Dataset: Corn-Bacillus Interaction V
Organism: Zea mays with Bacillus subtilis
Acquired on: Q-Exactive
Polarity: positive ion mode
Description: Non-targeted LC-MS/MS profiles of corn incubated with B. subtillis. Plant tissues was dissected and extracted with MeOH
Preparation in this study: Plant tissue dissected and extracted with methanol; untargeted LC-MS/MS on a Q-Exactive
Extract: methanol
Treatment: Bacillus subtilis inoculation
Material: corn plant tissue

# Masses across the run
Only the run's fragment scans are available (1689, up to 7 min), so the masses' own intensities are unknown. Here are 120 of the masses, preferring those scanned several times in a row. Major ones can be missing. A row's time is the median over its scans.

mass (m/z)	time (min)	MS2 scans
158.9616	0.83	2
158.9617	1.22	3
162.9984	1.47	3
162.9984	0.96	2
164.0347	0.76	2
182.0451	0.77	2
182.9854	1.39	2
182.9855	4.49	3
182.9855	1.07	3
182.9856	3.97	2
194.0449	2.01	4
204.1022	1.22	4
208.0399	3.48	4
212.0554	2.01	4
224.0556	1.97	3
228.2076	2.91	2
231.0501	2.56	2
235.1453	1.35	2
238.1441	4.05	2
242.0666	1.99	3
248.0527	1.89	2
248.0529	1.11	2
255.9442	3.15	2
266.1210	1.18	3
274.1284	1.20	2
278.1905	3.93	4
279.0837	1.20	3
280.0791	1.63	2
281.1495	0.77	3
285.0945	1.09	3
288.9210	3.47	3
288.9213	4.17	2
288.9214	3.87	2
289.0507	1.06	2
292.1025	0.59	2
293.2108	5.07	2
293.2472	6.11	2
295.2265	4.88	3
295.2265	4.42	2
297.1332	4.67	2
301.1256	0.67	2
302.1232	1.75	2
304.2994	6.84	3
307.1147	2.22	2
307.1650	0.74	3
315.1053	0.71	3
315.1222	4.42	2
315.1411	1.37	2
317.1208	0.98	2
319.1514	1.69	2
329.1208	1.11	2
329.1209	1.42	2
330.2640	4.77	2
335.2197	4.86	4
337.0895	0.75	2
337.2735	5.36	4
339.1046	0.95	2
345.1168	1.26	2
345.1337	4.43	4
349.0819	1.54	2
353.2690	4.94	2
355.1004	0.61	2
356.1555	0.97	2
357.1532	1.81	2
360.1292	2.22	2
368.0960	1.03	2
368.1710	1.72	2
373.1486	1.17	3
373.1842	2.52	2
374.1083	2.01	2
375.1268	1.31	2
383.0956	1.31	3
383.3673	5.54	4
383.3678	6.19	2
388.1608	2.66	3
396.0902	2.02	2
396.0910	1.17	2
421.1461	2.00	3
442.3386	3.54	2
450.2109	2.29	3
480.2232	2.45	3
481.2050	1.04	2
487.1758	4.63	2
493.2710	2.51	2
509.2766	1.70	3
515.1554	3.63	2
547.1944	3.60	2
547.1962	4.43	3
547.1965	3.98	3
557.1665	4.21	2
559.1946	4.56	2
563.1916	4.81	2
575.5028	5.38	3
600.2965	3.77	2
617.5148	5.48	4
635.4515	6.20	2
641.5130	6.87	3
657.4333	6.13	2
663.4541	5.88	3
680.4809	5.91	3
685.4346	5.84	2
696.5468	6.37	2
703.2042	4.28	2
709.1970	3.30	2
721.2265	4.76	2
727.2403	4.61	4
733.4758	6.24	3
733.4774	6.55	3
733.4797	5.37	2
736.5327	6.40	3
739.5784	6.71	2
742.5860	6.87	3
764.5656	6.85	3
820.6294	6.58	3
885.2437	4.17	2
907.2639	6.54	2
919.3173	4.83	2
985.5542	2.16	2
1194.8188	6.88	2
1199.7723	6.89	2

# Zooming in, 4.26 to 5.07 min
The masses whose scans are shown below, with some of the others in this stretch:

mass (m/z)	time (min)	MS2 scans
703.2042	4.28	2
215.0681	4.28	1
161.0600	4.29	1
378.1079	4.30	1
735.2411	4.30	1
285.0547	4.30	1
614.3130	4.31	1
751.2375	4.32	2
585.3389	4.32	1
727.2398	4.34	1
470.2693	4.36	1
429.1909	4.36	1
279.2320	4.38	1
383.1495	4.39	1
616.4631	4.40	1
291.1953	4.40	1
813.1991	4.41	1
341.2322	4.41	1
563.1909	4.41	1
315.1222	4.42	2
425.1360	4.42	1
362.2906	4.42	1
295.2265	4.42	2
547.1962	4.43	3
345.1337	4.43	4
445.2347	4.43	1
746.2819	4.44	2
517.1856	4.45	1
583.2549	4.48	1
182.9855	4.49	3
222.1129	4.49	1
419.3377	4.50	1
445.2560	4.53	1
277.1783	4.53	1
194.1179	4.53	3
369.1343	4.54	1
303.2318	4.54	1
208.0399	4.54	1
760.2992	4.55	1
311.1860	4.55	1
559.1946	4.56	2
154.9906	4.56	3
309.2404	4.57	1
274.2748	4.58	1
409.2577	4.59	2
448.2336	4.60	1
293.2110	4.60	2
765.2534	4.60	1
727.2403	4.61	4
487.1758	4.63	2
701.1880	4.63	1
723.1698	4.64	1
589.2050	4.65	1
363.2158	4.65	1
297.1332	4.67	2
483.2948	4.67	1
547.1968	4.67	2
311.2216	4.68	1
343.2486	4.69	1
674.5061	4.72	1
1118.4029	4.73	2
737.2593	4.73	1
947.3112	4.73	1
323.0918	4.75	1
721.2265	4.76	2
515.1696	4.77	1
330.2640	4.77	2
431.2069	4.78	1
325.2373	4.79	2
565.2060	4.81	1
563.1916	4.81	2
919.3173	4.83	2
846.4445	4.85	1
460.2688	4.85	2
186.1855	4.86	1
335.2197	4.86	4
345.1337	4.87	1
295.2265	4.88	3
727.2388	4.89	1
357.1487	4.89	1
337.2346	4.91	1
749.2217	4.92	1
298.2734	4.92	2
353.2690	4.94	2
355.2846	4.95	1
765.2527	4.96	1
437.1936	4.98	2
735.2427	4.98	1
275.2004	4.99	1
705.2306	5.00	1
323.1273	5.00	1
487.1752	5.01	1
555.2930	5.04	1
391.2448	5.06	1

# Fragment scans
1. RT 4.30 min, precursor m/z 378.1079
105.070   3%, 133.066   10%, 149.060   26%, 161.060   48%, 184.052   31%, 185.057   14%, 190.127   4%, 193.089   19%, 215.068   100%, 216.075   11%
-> Candidate ion formulas, none certain: C15H19F3N3O3S+, score 0.47. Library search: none.

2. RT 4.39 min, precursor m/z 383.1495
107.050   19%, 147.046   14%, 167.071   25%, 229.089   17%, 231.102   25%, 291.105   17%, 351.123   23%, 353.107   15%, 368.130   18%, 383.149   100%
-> Ion formula probably C22H23O6+. May be an in-source fragment.

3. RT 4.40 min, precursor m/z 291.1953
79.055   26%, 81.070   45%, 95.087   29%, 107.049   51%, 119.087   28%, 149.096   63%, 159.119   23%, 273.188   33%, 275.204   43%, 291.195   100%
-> The ion is C18H27O3+. This scan alone may not settle the call.
Peak assignments: m/z 79.055 C6H7+ | m/z 81.070 C6H9+ | m/z 95.087 C7H11+ | m/z 107.049 C7H7O+ | m/z 149.096 C10H13O+ | m/z 291.195 precursor

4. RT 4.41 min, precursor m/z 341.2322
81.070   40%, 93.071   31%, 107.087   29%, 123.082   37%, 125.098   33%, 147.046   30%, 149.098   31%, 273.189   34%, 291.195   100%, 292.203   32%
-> Ion C19H33O5+, likely [M+H]+ of C19H32O5; structure open. This scan alone may not settle the call.
Peak assignments: m/z 81.070 C6H9+ | m/z 93.071 C7H9+ | m/z 291.195 C18H27O3+ | m/z 292.203 C18H28O3+•

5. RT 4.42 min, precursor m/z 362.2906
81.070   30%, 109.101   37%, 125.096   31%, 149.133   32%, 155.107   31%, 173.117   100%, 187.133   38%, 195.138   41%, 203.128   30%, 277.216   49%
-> Ion C19H40NO5+, likely [M+NH4]+ of C19H36O5; structure open. Class: Fatty Acyls.
Peak assignments: m/z 81.070 C6H9+ | m/z 109.101 C8H13+ | m/z 125.096 C8H13O+ | m/z 149.133 C11H17+ | m/z 155.107 C9H15O2+ | m/z 173.117 C9H17O3+ | m/z 187.133 C10H19O3+ | m/z 195.138 C12H19O2+ | m/z 203.128 C10H19O4+ | m/z 277.216 C18H29O2+

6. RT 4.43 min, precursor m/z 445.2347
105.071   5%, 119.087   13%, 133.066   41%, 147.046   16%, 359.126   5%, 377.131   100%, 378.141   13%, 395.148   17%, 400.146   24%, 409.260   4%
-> Ion formula probably C22H38O7P+. This scan alone may not settle the call. Some main peaks are unassigned, so the spectrum may be mixed.

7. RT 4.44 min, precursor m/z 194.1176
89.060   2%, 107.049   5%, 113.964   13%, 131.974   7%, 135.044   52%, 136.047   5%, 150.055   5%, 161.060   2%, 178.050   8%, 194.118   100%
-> Ion formula probably C11H16NO2+.
Peak assignments: m/z 107.049 C7H7O+ (C4H9NO lost) | m/z 135.044 C8H7O2+ (C3H9N lost) | m/z 150.055 C8H8NO2+ (C3H8 lost) | m/z 194.118 precursor

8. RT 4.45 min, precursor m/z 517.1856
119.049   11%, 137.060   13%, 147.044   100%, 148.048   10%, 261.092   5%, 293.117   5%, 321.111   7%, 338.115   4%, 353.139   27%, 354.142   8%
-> Ion formula probably C30H29O8+.
Peak assignments: m/z 119.049 C8H7O+ | m/z 137.060 C8H9O2+ | m/z 147.044 C9H7O2+ | m/z 261.092 C18H13O2+ | m/z 293.117 C19H17O3+ | m/z 321.111 C20H17O4+ | m/z 353.139 C21H21O5+

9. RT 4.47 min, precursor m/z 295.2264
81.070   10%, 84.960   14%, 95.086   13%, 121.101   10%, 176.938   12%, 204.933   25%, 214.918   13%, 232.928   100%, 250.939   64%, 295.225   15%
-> Ion formula probably C18H31O3+. Some main peaks are unassigned, so the spectrum may be mixed.

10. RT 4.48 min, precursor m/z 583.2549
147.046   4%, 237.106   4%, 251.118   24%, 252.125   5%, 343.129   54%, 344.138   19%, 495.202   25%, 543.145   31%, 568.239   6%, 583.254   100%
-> Ion formula probably C33H35N4O6+.
Peak assignments: m/z 251.118 C16H15N2O+ | m/z 252.125 C16H16N2O+• | m/z 343.129 C18H19N2O5+ | m/z 344.138 C21H18N3O2+ | m/z 495.202 C29H27N4O4+ (C4H8O2 lost) | m/z 583.254 precursor

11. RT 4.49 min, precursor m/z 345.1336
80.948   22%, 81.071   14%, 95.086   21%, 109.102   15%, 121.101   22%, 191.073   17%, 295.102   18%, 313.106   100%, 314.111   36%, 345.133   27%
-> The ion is C19H21O6+. This scan alone may not settle the call.

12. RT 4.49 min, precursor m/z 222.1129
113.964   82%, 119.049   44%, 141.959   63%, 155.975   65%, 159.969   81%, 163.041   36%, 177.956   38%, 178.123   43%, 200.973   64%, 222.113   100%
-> The ion is C12H16NO3+. This scan alone may not settle the call. Some main peaks are unassigned, so the spectrum may be mixed.

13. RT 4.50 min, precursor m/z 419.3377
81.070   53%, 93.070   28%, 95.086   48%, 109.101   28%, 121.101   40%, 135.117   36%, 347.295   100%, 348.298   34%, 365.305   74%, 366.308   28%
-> Neutral losses: 3 H2O to 365.305. Candidate ion formulas, none certain: C23H47O6+, score 0.56. The first would be C23H46O6 as [M+H]+. Assuming C23H47O6+: fragment formulas: 365.305 C23H41O3+, 347.295 C23H39O2+, 135.117 C10H15+, 121.101 C9H13+, 109.101 C8H13+, 95.086 C7H11+, 93.070 C7H9+, 81.070 C6H9+. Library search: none.

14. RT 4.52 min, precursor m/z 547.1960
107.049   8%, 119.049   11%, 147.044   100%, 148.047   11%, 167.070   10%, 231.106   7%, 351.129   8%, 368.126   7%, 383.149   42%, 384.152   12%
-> Ion C31H31O9+, likely [M+H]+ of C31H30O9; structure open.
Peak assignments: m/z 107.049 C7H7O+ | m/z 119.049 C8H7O+ | m/z 147.044 C9H7O2+ | m/z 167.070 C9H11O3+ | m/z 383.149 C22H23O6+

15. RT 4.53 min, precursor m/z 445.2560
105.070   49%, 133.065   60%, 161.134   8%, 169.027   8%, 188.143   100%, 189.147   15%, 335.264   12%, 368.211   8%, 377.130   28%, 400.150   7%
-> Small ions: 105.070 C8H9+. No confident formula. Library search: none.

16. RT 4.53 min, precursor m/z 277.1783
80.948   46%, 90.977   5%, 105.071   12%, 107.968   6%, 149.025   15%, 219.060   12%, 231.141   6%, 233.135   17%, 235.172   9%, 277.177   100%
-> No confident formula. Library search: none.

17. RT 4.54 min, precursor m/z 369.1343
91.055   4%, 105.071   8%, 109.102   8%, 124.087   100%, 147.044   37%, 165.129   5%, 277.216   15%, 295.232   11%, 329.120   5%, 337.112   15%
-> Small ions: 109.102 C8H13+, 105.071 C8H9+. No confident formula. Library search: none.

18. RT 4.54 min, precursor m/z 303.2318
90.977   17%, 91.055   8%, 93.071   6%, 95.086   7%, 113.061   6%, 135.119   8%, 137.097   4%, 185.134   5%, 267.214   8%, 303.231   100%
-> The ion is C20H31O2+.

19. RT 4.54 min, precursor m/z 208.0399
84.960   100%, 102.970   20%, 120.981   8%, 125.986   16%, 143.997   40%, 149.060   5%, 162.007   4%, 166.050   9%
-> Likely calcium adduct ion: CaC7H10N3O2+.

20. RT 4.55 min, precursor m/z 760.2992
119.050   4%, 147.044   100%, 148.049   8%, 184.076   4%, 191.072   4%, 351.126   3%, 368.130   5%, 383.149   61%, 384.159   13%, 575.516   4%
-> Ion C41H46NO13+, likely [M+NH4]+ of C41H42O13; structure open.
Peak assignments: m/z 147.044 C9H7O2+ | m/z 184.076 C12H10NO+ | m/z 368.130 C24H18NO3+ | m/z 383.149 C22H23O6+ | m/z 384.159 C25H22NO3+

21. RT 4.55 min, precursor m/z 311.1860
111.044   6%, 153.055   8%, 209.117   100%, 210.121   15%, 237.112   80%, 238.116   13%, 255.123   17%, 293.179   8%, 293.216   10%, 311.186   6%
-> Ion C17H27O5+, likely [M+H]+ of C17H26O5; structure open.
Peak assignments: m/z 111.044 C6H7O2+ | m/z 153.055 C8H9O3+ | m/z 209.117 C12H17O3+ | m/z 237.112 C13H17O4+ (C4H10O lost) | m/z 255.123 C13H19O5+ (C4H8 lost) | m/z 311.186 precursor

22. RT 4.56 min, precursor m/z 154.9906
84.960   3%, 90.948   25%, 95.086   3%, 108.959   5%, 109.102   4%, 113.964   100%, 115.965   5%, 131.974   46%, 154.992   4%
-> Likely inorganic or metal-containing ion.

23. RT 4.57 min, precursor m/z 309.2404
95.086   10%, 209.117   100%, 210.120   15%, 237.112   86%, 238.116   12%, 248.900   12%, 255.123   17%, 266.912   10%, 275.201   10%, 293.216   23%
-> Ion formula probably C17H34NaO3+. Another ion of the same compound would help confirm this. Some main peaks are unassigned, so the spectrum may be mixed.

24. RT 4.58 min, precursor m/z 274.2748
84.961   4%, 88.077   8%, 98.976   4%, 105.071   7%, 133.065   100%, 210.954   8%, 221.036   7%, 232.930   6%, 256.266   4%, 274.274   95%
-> The ion is C16H36NO2+.

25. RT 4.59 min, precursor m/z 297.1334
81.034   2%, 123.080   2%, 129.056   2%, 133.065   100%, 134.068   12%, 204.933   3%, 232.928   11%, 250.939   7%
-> Ion C15H21O6+, likely [M+H]+ of C15H20O6; structure open.
Peak assignments: m/z 133.065 C9H9O+

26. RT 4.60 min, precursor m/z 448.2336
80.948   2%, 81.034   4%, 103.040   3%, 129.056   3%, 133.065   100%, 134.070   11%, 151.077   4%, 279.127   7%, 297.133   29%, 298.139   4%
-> Ion C24H34NO7+, likely [M+NH4]+ of C24H30O7; structure open. This scan alone may not settle the call.
Peak assignments: m/z 133.065 C9H9O+ | m/z 297.133 C15H21O6+

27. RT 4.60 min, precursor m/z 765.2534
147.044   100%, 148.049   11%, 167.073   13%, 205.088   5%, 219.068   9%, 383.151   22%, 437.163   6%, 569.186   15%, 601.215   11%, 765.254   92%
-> Comes out with scan 20, and the two masses fit one molecule, C41H42O13, as [M+NH4]+ there and [M+Na]+ here. So this ion is probably C41H42NaO13+.
Peak assignments: m/z 147.044 C9H7O2+ | m/z 765.254 precursor

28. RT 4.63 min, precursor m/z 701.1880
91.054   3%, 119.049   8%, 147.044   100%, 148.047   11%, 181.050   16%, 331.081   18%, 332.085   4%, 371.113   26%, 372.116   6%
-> Candidate ion formulas, none certain: C25H37N2O21+, score 0.13. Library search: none.

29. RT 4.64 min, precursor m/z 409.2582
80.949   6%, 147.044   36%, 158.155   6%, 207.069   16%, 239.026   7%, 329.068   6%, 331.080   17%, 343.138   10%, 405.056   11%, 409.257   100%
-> Ion formula probably C23H37O6+. This scan alone may not settle the call.

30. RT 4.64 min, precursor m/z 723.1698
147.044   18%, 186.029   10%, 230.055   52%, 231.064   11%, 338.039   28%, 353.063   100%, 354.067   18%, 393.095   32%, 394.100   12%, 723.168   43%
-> Ion formula probably C37H32NaO14+. Another ion of the same compound would help confirm this.
Peak assignments: m/z 147.044 C9H7O2+ | m/z 186.029 C9H7NaO3+• | m/z 230.055 C11H11NaO4+• | m/z 231.064 C11H12NaO4+ | m/z 338.039 C16H11NaO7+• | m/z 353.063 C17H14NaO7+ | m/z 393.095 C20H18NaO7+ | m/z 723.168 precursor

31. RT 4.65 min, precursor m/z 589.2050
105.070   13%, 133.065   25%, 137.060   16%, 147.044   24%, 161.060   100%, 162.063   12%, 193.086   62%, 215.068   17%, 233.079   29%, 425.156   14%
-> Ion formula probably C31H34NaO10+.
Peak assignments: m/z 105.070 C8H9+ | m/z 133.065 C9H9O+ | m/z 137.060 C8H9O2+ | m/z 147.044 C9H7O2+ | m/z 161.060 C10H9O2+ | m/z 193.086 C11H13O3+ | m/z 215.068 C11H12NaO3+ | m/z 233.079 C11H14NaO4+ | m/z 425.156 C22H26NaO7+

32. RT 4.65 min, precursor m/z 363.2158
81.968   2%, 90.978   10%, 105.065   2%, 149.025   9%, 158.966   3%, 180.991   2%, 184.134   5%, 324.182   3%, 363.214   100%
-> Ion formula probably C19H32NaO5+. This scan alone may not settle the call.

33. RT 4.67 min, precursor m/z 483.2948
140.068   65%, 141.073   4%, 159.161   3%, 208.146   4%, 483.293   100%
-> Ion formula probably C24H44NaO8+. Another ion of the same compound would help confirm this.

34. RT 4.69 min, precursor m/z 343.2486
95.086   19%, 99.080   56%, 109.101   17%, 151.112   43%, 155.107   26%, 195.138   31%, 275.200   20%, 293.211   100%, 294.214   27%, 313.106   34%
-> Tentatively the lipid FA 18:2;O3 methyl ester (C19H34O5, [M+H]+).
Peak assignments: m/z 95.086 C7H11+ | m/z 99.080 C6H11O+ | m/z 109.101 C8H13+ | m/z 151.112 C10H15O+ | m/z 155.107 C9H15O2+ | m/z 195.138 C12H19O2+ | m/z 275.200 C18H27O2+ | m/z 293.211 C18H29O3+

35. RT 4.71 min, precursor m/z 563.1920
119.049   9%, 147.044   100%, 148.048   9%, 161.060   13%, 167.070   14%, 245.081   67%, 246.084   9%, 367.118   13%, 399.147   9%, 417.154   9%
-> The ion is C31H31O10+.
Peak assignments: m/z 119.049 C8H7O+ | m/z 147.044 C9H7O2+ | m/z 161.060 C10H9O2+ | m/z 167.070 C9H11O3+ | m/z 245.081 C14H13O4+ | m/z 367.118 C21H19O6+ | m/z 417.154 C22H25O8+
Possible structures for C31H30O10 [M+H]+ (probability): 0.08 COC(=O)C=Cc1cc(OC)c2c(c1)C(COC(=O)C=Cc1ccc(O)cc1)C(c1cc(OC)c(O)c(OC)c1)O2 (in silico) | 0.06 COc1cc(C=C(C=O)C(=Cc2cc(OC)c(O)c(OC)c2)COC(=O)C=Cc2ccc(O)cc2)cc(OC)c1O (in silico) | 0.86 other

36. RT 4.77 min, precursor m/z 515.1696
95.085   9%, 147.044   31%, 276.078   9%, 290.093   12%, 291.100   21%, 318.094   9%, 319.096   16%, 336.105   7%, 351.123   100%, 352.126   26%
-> The ion is C30H27O8+.
Peak assignments: m/z 95.085 C7H11+ | m/z 147.044 C9H7O2+ | m/z 290.093 C19H14O3+• | m/z 291.100 C19H15O3+ | m/z 319.096 C20H15O4+ | m/z 351.123 C21H19O5+

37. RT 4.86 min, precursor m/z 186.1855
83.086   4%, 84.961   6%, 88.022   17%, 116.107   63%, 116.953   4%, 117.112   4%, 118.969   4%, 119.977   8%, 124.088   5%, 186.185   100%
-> Ion C11H24NO+, likely [M+H]+ of C11H23NO; structure open.
Peak assignments: m/z 83.086 C6H11+ | m/z 116.107 C6H14NO+ (C5H10 lost) | m/z 186.185 precursor
Possible structures for C11H23NO [M+H]+ (probability): 0.11 N-pentylhexanamide, CCCCCNC(=O)CCCCC | 0.10 N-[(2S)-2-methylbutyl]hexanamide, CCCCCC(=O)NCC(C)CC | 0.08 CCC(C)CNC(=O)C(C)C(C)C (in silico) | 0.07 3-methyl-N-(2-methylbutyl)pentanamide, CCC(C)CNC(=O)CC(C)CC | 0.64 other

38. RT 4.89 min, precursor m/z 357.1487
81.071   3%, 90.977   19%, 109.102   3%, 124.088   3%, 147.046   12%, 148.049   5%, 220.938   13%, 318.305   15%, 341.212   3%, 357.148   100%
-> Small ions: 81.071 C6H9+. No confident formula. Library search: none.

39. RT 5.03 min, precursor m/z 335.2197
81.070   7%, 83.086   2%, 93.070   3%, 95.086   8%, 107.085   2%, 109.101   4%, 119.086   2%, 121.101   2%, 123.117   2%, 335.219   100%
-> Ion C18H32NaO4+, likely [M+Na]+ of C18H32O4; structure open.
Peak assignments: m/z 81.070 C6H9+ | m/z 83.086 C6H11+ | m/z 93.070 C7H9+ | m/z 95.086 C7H11+ | m/z 107.085 C8H11+ | m/z 109.101 C8H13+ | m/z 119.086 C9H11+ | m/z 121.101 C9H13+ | m/z 123.117 C9H15+ | m/z 335.219 precursor

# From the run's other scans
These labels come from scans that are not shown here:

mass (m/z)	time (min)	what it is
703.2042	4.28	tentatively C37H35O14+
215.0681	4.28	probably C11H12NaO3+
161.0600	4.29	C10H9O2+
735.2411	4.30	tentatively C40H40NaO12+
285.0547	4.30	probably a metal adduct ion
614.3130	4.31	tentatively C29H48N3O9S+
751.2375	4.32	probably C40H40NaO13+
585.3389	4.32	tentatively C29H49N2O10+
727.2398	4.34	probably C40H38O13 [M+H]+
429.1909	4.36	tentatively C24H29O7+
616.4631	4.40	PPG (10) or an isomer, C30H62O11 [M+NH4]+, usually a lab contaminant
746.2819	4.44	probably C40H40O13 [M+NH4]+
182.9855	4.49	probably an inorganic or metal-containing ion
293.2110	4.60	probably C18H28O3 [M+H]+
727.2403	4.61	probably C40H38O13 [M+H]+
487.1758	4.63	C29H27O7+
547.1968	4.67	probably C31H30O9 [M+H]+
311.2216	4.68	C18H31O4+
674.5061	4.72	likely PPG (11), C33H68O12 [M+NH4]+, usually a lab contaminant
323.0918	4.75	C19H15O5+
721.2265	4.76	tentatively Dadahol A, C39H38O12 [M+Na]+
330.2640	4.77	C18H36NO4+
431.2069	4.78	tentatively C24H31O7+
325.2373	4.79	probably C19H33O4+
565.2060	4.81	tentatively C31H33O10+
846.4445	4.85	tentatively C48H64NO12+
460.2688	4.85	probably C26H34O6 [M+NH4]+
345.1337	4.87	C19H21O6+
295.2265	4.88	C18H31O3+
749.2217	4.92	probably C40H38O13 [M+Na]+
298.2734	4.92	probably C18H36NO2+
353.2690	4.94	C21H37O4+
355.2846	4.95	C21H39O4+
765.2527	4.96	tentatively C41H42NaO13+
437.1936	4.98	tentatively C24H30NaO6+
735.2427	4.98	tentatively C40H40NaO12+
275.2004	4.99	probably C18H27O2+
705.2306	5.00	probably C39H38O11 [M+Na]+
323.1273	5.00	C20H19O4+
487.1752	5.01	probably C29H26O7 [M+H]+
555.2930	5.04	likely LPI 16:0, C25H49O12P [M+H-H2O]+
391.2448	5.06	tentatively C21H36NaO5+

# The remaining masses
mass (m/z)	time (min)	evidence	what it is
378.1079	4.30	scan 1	unlabelled
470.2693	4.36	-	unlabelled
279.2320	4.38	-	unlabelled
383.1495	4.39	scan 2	tentatively C22H23O6+
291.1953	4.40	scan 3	probably C18H27O3+
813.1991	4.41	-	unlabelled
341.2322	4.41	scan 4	probably C19H32O5 [M+H]+
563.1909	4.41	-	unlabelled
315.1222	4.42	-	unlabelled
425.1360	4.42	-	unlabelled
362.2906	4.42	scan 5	probably C19H36O5 [M+NH4]+
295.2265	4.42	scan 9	tentatively C18H31O3+ (the spectrum may be mixed)
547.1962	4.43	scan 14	probably C31H30O9 [M+H]+
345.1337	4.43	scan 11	probably C19H21O6+
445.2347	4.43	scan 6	tentatively C22H38O7P+ (the spectrum may be mixed)
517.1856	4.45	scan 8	tentatively C30H29O8+
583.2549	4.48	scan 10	tentatively C33H35N4O6+
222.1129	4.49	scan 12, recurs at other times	probably C12H16NO3+ (the spectrum may be mixed) (perhaps background, or a peak's tail)
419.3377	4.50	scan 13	unlabelled
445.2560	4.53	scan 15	unlabelled
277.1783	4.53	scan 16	unlabelled
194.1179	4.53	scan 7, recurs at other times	tentatively C11H16NO2+ (perhaps background, or a peak's tail)
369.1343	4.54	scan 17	unlabelled
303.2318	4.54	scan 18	probably C20H31O2+
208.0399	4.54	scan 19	probably a calcium adduct ion
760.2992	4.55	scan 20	probably C41H42O13 [M+NH4]+
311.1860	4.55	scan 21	probably C17H26O5 [M+H]+
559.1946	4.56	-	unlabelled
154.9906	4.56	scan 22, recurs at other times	probably an inorganic or metal-containing ion (perhaps background, or a peak's tail)
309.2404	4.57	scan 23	tentatively C17H34NaO3+ (the spectrum may be mixed)
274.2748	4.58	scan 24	probably C16H36NO2+
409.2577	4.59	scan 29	tentatively C23H37O6+
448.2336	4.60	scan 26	probably C24H30O7 [M+NH4]+
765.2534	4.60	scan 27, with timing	probably [M+Na]+ of the molecule that gives 760.2992 (C41H42O13)
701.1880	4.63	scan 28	unlabelled
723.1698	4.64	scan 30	tentatively C37H32NaO14+
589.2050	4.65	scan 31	tentatively C31H34NaO10+
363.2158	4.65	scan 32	tentatively C19H32NaO5+
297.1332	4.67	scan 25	probably C15H20O6 [M+H]+
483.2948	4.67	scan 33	tentatively C24H44NaO8+
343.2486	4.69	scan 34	tentatively FA 18:2;O3 methyl ester, C19H34O5 [M+H]+
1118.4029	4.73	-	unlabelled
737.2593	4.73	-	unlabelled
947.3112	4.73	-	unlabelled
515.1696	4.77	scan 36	C30H27O8+
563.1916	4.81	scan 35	C31H31O10+
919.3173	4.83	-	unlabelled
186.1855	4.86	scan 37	probably C11H23NO [M+H]+
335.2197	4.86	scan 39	probably C18H32O4 [M+Na]+
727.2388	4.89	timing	probably [M+H]+ of the molecule that gives 749.2217 (C40H38O13)
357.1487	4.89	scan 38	unlabelled
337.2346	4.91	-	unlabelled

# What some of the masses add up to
- At 4.55 min, 2 masses probably come from one molecule, C41H42O13: 760.2992 [M+NH4]+ and 765.2534 [M+Na]+.
- At 4.92 min, 2 masses probably come from one molecule, C40H38O13: 749.2217 [M+Na]+ and 727.2388 [M+H]+.